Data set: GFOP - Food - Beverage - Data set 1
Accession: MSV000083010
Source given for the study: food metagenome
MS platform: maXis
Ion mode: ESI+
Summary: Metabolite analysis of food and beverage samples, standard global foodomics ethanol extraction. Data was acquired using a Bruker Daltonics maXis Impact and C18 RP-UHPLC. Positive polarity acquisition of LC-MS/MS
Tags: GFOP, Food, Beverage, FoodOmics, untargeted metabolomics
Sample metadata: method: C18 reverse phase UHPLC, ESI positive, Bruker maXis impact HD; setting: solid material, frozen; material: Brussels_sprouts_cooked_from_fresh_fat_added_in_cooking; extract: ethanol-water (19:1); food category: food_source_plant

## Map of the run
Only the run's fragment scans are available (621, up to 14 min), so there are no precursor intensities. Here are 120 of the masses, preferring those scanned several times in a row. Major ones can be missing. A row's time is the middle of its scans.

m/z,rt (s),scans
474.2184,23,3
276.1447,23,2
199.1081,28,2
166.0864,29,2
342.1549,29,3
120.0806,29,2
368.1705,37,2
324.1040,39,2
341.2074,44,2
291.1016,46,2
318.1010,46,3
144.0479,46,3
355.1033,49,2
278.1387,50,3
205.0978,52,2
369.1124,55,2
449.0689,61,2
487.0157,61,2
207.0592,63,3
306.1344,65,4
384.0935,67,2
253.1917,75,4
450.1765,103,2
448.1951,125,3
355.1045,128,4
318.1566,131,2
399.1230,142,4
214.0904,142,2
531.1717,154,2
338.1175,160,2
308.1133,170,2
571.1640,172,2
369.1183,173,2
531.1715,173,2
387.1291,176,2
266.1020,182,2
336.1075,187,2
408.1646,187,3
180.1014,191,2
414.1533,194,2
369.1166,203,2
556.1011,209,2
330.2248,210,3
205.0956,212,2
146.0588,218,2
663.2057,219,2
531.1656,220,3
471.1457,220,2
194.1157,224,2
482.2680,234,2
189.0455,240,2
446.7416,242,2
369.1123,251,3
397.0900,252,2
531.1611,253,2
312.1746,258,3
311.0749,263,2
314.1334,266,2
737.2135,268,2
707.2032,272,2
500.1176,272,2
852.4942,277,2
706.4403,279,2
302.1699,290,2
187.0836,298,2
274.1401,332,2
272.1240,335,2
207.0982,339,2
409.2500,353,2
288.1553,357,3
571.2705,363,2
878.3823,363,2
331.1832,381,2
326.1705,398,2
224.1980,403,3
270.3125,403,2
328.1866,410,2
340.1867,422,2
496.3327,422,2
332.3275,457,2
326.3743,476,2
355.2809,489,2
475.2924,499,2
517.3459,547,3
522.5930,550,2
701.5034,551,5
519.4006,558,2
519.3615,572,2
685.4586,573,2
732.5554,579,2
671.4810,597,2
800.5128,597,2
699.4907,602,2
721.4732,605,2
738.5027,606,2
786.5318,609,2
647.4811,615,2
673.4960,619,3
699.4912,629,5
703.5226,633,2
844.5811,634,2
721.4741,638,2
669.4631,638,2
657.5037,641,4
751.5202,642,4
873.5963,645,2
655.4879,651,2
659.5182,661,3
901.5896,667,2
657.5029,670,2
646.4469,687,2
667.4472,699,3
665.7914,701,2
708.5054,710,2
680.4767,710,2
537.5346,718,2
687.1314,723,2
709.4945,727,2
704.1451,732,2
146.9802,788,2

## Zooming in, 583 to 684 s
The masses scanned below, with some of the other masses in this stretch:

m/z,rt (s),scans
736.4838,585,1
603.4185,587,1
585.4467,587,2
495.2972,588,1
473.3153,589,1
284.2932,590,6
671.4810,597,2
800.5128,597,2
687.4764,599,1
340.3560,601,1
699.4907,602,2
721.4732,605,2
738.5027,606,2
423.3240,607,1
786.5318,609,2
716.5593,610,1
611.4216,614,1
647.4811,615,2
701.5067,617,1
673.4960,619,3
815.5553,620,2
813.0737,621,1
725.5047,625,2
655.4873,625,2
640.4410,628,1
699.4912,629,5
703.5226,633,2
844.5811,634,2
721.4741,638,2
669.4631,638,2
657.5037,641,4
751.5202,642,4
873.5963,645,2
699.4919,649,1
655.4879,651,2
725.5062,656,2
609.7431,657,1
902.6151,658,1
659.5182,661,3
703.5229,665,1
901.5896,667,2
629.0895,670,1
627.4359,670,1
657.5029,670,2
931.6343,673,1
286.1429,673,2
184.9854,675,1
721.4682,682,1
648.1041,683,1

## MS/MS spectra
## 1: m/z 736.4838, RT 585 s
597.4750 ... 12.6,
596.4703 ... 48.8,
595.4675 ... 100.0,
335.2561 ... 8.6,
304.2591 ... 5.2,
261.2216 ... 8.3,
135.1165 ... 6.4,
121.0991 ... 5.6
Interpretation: Composition C41H71NO8P+; not identified further.

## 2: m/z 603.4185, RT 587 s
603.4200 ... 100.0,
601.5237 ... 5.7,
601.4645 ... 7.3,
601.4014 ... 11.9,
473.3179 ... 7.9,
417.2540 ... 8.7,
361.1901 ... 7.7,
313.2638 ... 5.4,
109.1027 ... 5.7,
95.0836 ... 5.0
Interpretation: Best ion formula, uncertain: C40H57O4+. What was isolated is the M+2 isotope of that ion.

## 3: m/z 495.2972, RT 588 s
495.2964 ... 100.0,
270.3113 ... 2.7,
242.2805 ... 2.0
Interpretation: Best ion formula, uncertain: C33H39N2O2+. This scan alone may not settle the call.

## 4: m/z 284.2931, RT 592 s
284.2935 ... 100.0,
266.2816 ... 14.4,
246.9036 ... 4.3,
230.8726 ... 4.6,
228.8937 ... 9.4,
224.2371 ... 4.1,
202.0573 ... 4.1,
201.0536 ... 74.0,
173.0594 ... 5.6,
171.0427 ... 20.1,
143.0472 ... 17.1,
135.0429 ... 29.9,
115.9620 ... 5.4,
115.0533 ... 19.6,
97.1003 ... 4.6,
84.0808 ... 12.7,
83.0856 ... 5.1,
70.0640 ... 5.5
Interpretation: Ion C18H38NO+, likely [M+H]+ of C18H37NO; structure open.

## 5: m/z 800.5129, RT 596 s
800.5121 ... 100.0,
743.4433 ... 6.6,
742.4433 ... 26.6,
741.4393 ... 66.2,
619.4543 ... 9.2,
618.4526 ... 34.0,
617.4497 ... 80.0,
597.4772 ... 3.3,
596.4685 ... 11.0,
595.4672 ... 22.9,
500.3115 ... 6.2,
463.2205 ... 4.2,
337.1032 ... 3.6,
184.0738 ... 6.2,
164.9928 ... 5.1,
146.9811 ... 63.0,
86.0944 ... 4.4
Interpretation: Ion C44H76NNaO8P+, likely [M+Na]+ of C44H76NO8P; structure open. Confidence 0.97. Likely class: Glycerophospholipids.
Fragment ions:
  86.0944 C5H12N+
  146.9811 C2H5NaO4P+
  741.4393 C41H67NaO8P+ loss of C3H9N
  800.5121 C44H76NNaO8P+ precursor

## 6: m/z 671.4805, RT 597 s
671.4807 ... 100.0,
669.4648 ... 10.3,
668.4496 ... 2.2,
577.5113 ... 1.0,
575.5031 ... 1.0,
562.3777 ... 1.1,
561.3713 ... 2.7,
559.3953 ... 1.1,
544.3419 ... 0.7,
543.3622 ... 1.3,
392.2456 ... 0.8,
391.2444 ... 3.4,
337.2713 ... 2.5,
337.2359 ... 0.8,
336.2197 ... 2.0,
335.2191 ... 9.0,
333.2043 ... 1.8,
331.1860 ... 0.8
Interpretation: Best ion formula, uncertain: C39H68NaO7+. Confidence 0.66.
Fragment ions:
  543.3622 C31H52NaO6+
  671.4807 C39H68NaO7+ precursor

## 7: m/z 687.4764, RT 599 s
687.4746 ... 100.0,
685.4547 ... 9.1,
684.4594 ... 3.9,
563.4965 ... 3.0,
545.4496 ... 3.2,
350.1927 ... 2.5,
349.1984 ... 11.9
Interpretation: Best ion formula, uncertain: C37H69NO8P+. What was isolated is the M+1 isotope of that ion. Confidence 0.64.

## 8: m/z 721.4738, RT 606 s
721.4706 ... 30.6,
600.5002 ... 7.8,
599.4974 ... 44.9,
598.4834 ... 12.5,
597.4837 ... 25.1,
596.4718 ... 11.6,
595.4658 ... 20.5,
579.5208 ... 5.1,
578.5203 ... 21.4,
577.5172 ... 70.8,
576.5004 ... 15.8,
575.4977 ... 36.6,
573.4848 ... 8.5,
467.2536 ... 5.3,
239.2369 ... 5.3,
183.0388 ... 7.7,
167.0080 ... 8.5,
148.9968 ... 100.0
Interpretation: Best ion formula, uncertain: C39H71NaO8P+. Confidence 0.58.
Candidates for C39H71O8P [M+Na]+, with the chance of each:
  CCC=CCC=CCC=CCCCCCCCC(=O)OC(COC(=O)CCCCCCCCCCCCCCC)COP(=O)(O)OCC, p=25%
  CCCC=CCC=CCCCCCCCC(=O)OC(COC(=O)CCCCCCCC=CCCCCCCCC)COP(=O)(O)OCC, p=10%
  CCCCC=CCCCCCCCC(=O)OCC(COP(=O)(O)OCC)OC(=O)CCCCCCCCCC=CCC=CCCCCC, p=8%
  CCCC=CCCCCCCCC(=O)OCC(COP(=O)(O)OCC)OC(=O)CCCCCCCCCC=CCC=CCCCCCC, p=3%
  not listed, p=54%
Fragment ions:
  148.9968 C2H7NaO4P+
  239.2369 C16H31O+
  597.4837 C37H66NaO4+
  721.4706 C39H71NaO8P+ precursor

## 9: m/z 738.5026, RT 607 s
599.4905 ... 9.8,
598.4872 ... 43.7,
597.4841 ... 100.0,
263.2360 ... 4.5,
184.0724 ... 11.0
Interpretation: Composition C41H73NO8P+; not identified further.

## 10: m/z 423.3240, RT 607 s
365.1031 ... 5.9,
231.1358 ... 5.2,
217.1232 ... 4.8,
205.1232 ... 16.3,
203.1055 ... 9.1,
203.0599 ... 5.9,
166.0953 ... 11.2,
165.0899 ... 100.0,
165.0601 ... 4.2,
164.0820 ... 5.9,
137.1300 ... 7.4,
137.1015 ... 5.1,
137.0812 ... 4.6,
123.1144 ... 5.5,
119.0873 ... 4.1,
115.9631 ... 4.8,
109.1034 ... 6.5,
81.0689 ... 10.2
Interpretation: Best ion formula, uncertain: C29H43O2+. Confidence 0.69. Likely class: Prenol lipids.
Candidates, with the chance of each:
  Vatiquinone, CC(C)=CCCC(C)=CCCC(C)=CCCC(C)(O)CCC1=C(C)C(=O)C(C)=C(C)C1=O as [M+H-H2O]+, p=7%
  CC(C=CC1C(C)CCCC1(C)C)=CC=CC1(C)CCc2c(C)c(O)c(C)c(C)c2O1 as [M+H]+, p=6%
  CC(C)=CCCC(C)=CCCC(C)=CC=CC1(C)CCc2c(C)c(O)c(C)c(C)c2O1 as [M+H]+ (in silico), p=4%
  not listed, p=83%
Fragment ions:
  81.0689 C6H9+
  165.0899 C10H13O2+
  203.1055 C13H15O2+
  205.1232 C13H17O2+
  217.1232 C14H17O2+
  231.1358 C15H19O2+

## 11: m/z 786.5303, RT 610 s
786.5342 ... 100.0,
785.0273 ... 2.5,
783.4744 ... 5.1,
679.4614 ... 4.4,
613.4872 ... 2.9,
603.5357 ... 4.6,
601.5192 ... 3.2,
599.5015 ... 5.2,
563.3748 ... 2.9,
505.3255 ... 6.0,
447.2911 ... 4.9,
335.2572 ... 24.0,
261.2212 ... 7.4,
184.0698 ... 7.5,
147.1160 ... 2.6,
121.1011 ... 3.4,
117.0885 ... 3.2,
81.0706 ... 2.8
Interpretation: Best ion formula, uncertain: C42H77NO10P+. Confidence 0.80. Likely class: Glycerophospholipids.
Fragment ions:
  81.0706 C6H9+
  121.1011 C9H13+
  147.1160 C11H15+
  261.2212 C18H29O+
  335.2572 C21H35O3+
  505.3255 C26H50O7P+
  599.5015 C39H67O4+
  601.5192 C39H69O4+
  603.5357 C39H71O4+
  786.5342 C42H77NO10P+ precursor

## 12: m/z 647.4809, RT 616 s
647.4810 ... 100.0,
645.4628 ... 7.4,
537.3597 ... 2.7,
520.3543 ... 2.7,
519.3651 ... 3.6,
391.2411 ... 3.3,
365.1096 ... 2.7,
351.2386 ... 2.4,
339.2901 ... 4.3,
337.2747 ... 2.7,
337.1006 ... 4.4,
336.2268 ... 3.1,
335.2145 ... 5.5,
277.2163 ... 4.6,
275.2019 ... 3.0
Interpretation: Ion C37H68NaO7+, likely [M+Na]+ of C37H68O7; structure open. This scan alone may not settle the call. Confidence 0.71.
Fragment ions:
  275.2019 C18H27O2+
  335.2145 C18H32NaO4+
  337.2747 C21H37O3+
  351.2386 C17H35O7+
  391.2411 C21H36NaO5+
  519.3651 C29H52NaO6+
  647.4810 C37H68NaO7+ precursor

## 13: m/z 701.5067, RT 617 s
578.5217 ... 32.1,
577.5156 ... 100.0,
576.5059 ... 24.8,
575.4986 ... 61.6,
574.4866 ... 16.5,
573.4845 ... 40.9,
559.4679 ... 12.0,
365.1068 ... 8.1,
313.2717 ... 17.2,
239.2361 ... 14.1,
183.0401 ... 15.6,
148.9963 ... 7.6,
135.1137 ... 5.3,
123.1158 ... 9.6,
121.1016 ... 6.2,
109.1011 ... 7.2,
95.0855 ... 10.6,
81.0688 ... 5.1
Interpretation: Tentatively CCCCCC=CCC=CCCCCCCCC(=O)OCC(COP(=O)(O)OCC)OC(=O)CCCCCCCCCCCCCCC or a related isomer (C39H73O8P, [M+H]+). Confidence 0.53. Likely class: Glycerophospholipids.
Fragment ions:
  81.0688 C6H9+
  95.0855 C7H11+
  109.1011 C8H13+
  121.1016 C9H13+
  123.1158 C9H15+
  183.0401 C5H12O5P+
  239.2361 C16H31O+
  313.2717 C19H37O3+

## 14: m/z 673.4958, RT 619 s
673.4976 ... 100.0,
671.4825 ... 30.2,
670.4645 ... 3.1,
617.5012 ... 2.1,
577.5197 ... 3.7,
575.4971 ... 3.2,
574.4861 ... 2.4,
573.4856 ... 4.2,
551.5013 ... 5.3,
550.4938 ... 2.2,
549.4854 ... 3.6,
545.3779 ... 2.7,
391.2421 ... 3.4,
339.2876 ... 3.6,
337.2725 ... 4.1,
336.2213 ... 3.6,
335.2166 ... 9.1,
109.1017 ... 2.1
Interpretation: Best ion formula, uncertain: C39H70NaO7+. This scan alone may not settle the call. Confidence 0.67.
Fragment ions:
  109.1017 C8H13+
  335.2166 C18H32NaO4+
  391.2421 C21H36NaO5+
  545.3779 C31H54NaO6+
  673.4976 C39H70NaO7+ precursor

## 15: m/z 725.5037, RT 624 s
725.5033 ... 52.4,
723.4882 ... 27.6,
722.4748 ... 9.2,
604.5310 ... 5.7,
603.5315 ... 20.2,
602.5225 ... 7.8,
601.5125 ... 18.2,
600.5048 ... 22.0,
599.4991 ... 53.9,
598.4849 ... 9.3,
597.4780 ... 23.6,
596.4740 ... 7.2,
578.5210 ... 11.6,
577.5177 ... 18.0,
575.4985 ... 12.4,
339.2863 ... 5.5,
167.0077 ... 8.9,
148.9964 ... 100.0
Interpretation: Ion C39H75NaO8P+, likely [M+Na]+ of C39H75O8P; structure open. Confidence 0.96. Likely class: Glycerophospholipids.
Fragment ions:
  148.9964 C2H7NaO4P+
  167.0077 C2H9NaO5P+
  599.4991 C37H68NaO4+
  603.5315 C37H72NaO4+
  725.5033 C39H75NaO8P+ precursor

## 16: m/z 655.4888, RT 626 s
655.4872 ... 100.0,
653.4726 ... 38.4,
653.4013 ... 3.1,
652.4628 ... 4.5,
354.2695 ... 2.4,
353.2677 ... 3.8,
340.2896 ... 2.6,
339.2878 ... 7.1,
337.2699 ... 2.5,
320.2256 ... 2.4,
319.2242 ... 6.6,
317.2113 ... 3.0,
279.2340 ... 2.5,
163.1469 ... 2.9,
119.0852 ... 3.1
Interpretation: Best ion formula, uncertain: C39H68NaO6+. This scan alone may not settle the call.

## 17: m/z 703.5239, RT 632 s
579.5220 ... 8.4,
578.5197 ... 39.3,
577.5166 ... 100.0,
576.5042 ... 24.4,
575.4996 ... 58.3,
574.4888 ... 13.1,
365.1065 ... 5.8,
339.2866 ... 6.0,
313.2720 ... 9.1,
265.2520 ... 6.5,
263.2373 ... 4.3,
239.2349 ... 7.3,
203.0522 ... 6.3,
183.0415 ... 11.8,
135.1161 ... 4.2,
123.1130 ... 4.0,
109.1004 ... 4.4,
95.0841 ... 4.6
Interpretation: Ion C39H76O8P+, likely [M+H]+ of C39H75O8P; structure open. Confidence 0.90. Likely class: Glycerophospholipids.
Fragment ions:
  95.0841 C7H11+
  109.1004 C8H13+
  135.1161 C10H15+
  239.2349 C16H31O+
  263.2373 C18H31O+
  265.2520 C18H33O+
  313.2720 C19H37O3+
  339.2866 C21H39O3+
  577.5166 C37H69O4+

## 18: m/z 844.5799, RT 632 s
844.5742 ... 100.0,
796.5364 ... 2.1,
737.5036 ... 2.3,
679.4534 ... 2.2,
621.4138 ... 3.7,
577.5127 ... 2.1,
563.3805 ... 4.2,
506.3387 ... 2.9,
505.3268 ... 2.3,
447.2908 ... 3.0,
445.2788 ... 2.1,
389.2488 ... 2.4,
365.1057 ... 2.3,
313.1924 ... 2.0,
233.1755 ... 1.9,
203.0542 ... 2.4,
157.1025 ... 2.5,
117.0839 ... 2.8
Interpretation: Best ion formula, uncertain: C49H83NO8P+. This scan alone may not settle the call. Confidence 0.71.
Fragment ions:
  157.1025 C12H13+
  233.1755 C12H25O4+
  506.3387 C29H49NO4P+
  844.5742 C49H83NO8P+ precursor

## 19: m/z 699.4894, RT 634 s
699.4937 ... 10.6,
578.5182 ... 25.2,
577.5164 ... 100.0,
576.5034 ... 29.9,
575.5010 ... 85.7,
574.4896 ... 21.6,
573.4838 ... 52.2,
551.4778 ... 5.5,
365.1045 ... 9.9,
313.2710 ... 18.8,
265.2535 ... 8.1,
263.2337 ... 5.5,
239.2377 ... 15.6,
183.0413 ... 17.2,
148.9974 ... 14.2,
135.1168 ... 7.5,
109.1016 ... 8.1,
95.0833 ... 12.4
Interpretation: Best ion formula, uncertain: C39H72O8P+. Another ion of the same compound would help confirm this. Confidence 0.58.
Fragment ions:
  109.1016 C8H13+
  135.1168 C10H15+
  183.0413 C5H12O5P+
  239.2377 C16H31O+
  263.2337 C18H31O+
  265.2535 C18H33O+
  313.2710 C19H37O3+
  575.5010 C37H67O4+
  577.5164 C37H69O4+
  699.4937 C39H72O8P+ precursor

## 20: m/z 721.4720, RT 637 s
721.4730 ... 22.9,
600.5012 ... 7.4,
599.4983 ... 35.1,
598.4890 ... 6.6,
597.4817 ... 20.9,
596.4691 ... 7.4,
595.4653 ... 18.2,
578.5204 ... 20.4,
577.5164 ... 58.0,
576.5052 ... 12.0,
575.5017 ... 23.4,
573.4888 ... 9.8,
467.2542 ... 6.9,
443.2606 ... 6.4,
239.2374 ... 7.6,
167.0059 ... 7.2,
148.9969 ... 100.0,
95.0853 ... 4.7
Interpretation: Best ion formula, uncertain: C39H71NaO8P+. Confidence 0.58.
Candidates for C39H71O8P [M+Na]+, with the chance of each:
  CCC=CCC=CCC=CCCCCCCCC(=O)OC(COC(=O)CCCCCCCCCCCCCCC)COP(=O)(O)OCC, p=25%
  CCCC=CCC=CCCCCCCCC(=O)OC(COC(=O)CCCCCCCC=CCCCCCCCC)COP(=O)(O)OCC, p=10%
  CCCCC=CCCCCCCCC(=O)OCC(COP(=O)(O)OCC)OC(=O)CCCCCCCCCC=CCC=CCCCCC, p=8%
  CCCC=CCCCCCCCC(=O)OCC(COP(=O)(O)OCC)OC(=O)CCCCCCCCCC=CCC=CCCCCCC, p=3%
  not listed, p=54%
Fragment ions:
  95.0853 C7H11+
  148.9969 C2H7NaO4P+
  239.2374 C16H31O+
  721.4730 C39H71NaO8P+ precursor

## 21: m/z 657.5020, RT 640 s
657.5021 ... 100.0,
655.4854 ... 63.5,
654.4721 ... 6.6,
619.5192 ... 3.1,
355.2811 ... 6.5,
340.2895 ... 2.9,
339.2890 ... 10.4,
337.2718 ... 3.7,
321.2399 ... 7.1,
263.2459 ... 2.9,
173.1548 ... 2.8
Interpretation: Best ion formula, uncertain: C39H70NaO6+.

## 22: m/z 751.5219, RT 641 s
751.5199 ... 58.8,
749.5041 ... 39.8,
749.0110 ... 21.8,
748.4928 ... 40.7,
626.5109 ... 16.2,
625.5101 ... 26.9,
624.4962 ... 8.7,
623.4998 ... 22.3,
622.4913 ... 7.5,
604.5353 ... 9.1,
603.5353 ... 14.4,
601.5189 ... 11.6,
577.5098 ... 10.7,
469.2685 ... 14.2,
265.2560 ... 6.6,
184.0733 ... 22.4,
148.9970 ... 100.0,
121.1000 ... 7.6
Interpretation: Best ion formula, uncertain: C41H77NaO8P+. Confidence 0.61.
Fragment ions:
  148.9970 C2H7NaO4P+
  751.5199 C41H77NaO8P+ precursor

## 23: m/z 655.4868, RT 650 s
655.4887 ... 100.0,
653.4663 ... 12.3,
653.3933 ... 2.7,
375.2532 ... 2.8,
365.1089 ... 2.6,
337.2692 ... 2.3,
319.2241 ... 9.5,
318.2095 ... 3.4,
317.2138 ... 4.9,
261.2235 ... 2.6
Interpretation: Best ion formula, uncertain: C39H68NaO6+. Confidence 0.75.
Fragment ions:
  261.2235 C18H29O+
  317.2138 C20H29O3+
  655.4887 C39H68NaO6+ precursor

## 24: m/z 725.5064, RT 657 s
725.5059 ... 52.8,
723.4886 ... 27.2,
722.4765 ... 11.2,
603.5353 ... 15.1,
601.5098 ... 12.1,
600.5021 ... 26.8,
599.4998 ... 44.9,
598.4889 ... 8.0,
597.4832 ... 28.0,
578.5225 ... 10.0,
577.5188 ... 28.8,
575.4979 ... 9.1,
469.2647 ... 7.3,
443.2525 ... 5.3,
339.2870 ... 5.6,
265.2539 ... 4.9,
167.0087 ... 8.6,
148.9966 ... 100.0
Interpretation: Ion C39H75NaO8P+, likely [M+Na]+ of C39H75O8P; structure open. Confidence 0.96. Likely class: Glycerophospholipids.
Fragment ions:
  148.9966 C2H7NaO4P+
  265.2539 C18H33O+
  469.2647 C23H43NaO6P+
  599.4998 C37H68NaO4+
  603.5353 C37H72NaO4+
  725.5059 C39H75NaO8P+ precursor

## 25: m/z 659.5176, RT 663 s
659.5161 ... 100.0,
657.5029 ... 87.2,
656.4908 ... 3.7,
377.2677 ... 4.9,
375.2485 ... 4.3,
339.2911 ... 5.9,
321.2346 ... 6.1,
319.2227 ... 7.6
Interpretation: Composition C39H72NaO6+; not identified further.

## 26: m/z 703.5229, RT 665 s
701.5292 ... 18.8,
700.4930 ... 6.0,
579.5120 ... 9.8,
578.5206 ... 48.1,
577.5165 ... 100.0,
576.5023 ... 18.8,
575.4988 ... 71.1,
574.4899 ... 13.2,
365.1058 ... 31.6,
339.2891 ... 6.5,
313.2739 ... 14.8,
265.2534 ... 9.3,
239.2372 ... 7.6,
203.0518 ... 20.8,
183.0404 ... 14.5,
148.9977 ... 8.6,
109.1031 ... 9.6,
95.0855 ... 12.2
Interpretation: Ion C39H76O8P+, likely [M+H]+ of C39H75O8P; structure open. Confidence 0.89. Likely class: Glycerophospholipids.
Fragment ions:
  95.0855 C7H11+
  148.9977 C4H6O4P+
  183.0404 C5H12O5P+
  239.2372 C16H31O+
  265.2534 C18H33O+
  313.2739 C19H37O3+
  339.2891 C21H39O3+
  577.5165 C37H69O4+
  579.5120 C33H72O5P+

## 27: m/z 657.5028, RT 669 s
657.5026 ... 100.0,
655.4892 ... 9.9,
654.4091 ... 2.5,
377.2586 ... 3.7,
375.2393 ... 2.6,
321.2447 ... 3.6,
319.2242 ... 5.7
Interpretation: Best ion formula, uncertain: C39H70NaO6+. This scan alone may not settle the call.

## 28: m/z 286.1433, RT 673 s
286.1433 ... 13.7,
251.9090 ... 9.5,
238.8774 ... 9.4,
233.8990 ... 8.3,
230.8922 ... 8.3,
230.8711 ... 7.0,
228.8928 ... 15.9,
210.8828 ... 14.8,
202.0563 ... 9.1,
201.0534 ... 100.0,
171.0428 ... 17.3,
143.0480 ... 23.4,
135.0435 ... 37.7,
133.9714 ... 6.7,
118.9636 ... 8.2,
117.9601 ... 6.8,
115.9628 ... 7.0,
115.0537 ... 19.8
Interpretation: Best ion formula, uncertain: C17H20NO3+. This scan alone may not settle the call. Confidence 0.89.
Fragment ions:
  115.0537 C9H7+
  135.0435 C8H7O2+
  143.0480 C10H7O+
  171.0428 C11H7O2+
  201.0534 C12H9O3+ loss of C5H11N
  286.1433 C17H20NO3+ precursor

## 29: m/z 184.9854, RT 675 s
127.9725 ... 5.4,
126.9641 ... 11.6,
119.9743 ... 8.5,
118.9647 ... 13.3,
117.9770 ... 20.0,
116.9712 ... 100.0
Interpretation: Reads as inorganic or metal-containing ion. Confidence 0.80.

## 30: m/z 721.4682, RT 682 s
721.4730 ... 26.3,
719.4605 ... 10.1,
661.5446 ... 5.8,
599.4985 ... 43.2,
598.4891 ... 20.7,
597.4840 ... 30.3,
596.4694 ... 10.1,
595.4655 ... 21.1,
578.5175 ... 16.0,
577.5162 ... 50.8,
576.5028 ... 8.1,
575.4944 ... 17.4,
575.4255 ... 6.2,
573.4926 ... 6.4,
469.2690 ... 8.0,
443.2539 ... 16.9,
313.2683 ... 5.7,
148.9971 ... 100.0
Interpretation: Best ion formula, uncertain: C39H71NaO8P+. Confidence 0.58.
Candidates for C39H71O8P [M+Na]+, with the chance of each:
  CCC=CCC=CCC=CCCCCCCCC(=O)OC(COC(=O)CCCCCCCCCCCCCCC)COP(=O)(O)OCC, p=25%
  CCCC=CCC=CCCCCCCCC(=O)OC(COC(=O)CCCCCCCC=CCCCCCCCC)COP(=O)(O)OCC, p=10%
  CCCCC=CCCCCCCCC(=O)OCC(COP(=O)(O)OCC)OC(=O)CCCCCCCCCC=CCC=CCCCCC, p=8%
  CCCC=CCCCCCCCC(=O)OCC(COP(=O)(O)OCC)OC(=O)CCCCCCCCCC=CCC=CCCCCCC, p=3%
  not listed, p=54%
Fragment ions:
  148.9971 C2H7NaO4P+
  597.4840 C37H66NaO4+
  599.4985 C37H68NaO4+
  721.4730 C39H71NaO8P+ precursor

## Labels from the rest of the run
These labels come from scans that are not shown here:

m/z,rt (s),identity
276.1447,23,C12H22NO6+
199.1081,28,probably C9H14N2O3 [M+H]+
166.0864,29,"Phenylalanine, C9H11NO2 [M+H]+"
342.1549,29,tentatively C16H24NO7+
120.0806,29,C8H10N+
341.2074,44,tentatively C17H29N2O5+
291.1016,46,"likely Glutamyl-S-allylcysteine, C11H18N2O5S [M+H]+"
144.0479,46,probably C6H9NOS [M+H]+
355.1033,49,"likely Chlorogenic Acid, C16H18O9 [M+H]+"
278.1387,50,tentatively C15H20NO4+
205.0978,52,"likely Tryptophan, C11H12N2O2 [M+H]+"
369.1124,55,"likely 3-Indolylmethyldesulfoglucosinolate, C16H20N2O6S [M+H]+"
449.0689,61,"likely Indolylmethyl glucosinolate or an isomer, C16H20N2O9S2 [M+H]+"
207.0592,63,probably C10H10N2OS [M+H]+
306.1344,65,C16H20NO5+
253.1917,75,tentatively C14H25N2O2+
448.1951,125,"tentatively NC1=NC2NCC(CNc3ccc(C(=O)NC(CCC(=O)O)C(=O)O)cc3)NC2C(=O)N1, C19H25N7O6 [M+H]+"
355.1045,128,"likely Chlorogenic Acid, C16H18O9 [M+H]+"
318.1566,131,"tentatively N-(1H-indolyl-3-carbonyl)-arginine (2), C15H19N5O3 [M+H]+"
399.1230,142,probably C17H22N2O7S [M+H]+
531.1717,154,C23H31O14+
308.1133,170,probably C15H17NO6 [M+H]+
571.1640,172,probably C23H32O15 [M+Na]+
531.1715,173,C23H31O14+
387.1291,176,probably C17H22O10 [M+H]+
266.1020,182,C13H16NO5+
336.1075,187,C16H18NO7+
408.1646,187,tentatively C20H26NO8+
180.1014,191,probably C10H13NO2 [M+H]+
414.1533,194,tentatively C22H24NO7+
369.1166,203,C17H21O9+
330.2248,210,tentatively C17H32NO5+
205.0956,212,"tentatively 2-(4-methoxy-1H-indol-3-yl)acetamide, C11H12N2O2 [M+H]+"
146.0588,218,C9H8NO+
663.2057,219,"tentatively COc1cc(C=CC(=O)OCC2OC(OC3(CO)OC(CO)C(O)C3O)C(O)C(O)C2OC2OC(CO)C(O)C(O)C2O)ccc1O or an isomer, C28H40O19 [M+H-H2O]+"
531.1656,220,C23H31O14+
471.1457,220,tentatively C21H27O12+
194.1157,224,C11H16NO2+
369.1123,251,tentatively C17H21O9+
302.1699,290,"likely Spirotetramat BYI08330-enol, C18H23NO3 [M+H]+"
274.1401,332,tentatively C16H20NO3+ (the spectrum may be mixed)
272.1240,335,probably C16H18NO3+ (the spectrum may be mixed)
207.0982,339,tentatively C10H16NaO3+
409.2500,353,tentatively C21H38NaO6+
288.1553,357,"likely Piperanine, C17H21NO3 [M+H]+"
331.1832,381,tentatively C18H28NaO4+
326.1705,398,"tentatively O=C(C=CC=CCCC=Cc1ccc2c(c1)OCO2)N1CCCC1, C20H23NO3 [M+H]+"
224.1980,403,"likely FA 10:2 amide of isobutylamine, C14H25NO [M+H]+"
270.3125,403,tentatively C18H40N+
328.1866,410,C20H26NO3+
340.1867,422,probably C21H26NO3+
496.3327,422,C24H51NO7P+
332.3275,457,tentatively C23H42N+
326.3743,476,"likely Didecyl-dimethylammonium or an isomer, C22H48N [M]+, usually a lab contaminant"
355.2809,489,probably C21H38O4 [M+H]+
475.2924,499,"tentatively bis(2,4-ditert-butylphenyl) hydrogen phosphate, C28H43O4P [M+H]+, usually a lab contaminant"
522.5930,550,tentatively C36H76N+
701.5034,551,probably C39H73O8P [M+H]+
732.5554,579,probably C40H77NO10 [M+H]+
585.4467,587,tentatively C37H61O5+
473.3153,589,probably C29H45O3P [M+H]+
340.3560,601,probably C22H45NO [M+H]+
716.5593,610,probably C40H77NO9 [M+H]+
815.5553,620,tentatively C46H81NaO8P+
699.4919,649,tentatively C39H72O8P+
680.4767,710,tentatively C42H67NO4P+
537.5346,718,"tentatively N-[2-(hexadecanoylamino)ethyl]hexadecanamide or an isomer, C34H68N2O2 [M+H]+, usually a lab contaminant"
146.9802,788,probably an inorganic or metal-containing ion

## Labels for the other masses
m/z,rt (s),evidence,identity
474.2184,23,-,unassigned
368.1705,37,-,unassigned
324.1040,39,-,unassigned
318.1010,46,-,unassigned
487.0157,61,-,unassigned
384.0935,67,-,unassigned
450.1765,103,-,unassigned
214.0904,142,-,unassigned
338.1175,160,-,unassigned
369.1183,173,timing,probably [M+H-H2O]+ of the molecule that gives 387.1291 (C17H22O10)
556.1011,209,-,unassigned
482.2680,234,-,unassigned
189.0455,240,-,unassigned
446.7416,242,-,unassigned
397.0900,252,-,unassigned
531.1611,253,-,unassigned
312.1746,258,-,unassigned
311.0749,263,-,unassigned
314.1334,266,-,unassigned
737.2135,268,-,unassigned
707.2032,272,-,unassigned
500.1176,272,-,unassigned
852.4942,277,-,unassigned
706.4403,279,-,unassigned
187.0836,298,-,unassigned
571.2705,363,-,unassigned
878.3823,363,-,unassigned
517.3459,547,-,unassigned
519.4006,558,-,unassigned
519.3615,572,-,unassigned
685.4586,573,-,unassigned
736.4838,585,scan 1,probably C41H71NO8P+
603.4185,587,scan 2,perhaps an isotope peak of C40H57O4+
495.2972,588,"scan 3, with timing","tentatively C33H39N2O2+, though it may just be [M+Na]+ of the molecule that gives 473.3153 (C29H45O3P)"
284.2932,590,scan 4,probably C18H37NO [M+H]+
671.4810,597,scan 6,tentatively C39H68NaO7+
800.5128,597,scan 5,probably C44H76NO8P [M+Na]+
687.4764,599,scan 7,perhaps an isotope peak of C37H69NO8P+
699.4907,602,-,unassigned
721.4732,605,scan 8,tentatively C39H71NaO8P+
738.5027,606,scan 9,probably C41H73NO8P+
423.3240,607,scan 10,tentatively C29H43O2+
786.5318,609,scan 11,tentatively C42H77NO10P+
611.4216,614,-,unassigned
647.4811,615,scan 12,probably C37H68O7 [M+Na]+
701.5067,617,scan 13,"tentatively CCCCCC=CCC=CCCCCCCCC(=O)OCC(COP(=O)(O)OCC)OC(=O)CCCCCCCCCCCCCCC or an isomer, C39H73O8P [M+H]+"
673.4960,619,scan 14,tentatively C39H70NaO7+
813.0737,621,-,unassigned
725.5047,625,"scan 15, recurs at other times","probably C39H75O8P [M+Na]+ (perhaps background, or a peak's tail)"
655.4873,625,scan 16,tentatively C39H68NaO6+
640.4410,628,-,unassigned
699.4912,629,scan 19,tentatively C39H72O8P+
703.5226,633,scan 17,probably C39H75O8P [M+H]+
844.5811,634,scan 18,tentatively C49H83NO8P+
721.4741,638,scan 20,tentatively C39H71NaO8P+
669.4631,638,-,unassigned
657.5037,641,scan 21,tentatively C39H70NaO6+
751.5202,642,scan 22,tentatively C41H77NaO8P+
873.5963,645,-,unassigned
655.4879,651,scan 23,tentatively C39H68NaO6+
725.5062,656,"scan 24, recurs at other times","probably C39H75O8P [M+Na]+ (perhaps background, or a peak's tail)"
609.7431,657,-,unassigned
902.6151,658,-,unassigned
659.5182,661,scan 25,probably C39H72NaO6+
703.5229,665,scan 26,probably C39H75O8P [M+H]+
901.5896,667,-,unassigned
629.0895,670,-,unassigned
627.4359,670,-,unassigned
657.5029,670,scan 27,tentatively C39H70NaO6+
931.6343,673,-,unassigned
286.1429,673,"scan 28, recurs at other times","tentatively C17H20NO3+ (perhaps background, or a peak's tail)"
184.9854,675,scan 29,probably an inorganic or metal-containing ion
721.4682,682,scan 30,tentatively C39H71NaO8P+
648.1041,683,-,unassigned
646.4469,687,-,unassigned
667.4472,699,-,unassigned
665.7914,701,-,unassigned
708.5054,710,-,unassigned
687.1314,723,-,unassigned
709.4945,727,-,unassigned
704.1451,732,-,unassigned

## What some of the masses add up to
- At 176 s, 2 masses probably come from one molecule, C17H22O10: 387.1291 [M+H]+ and 369.1183 [M+H-H2O]+.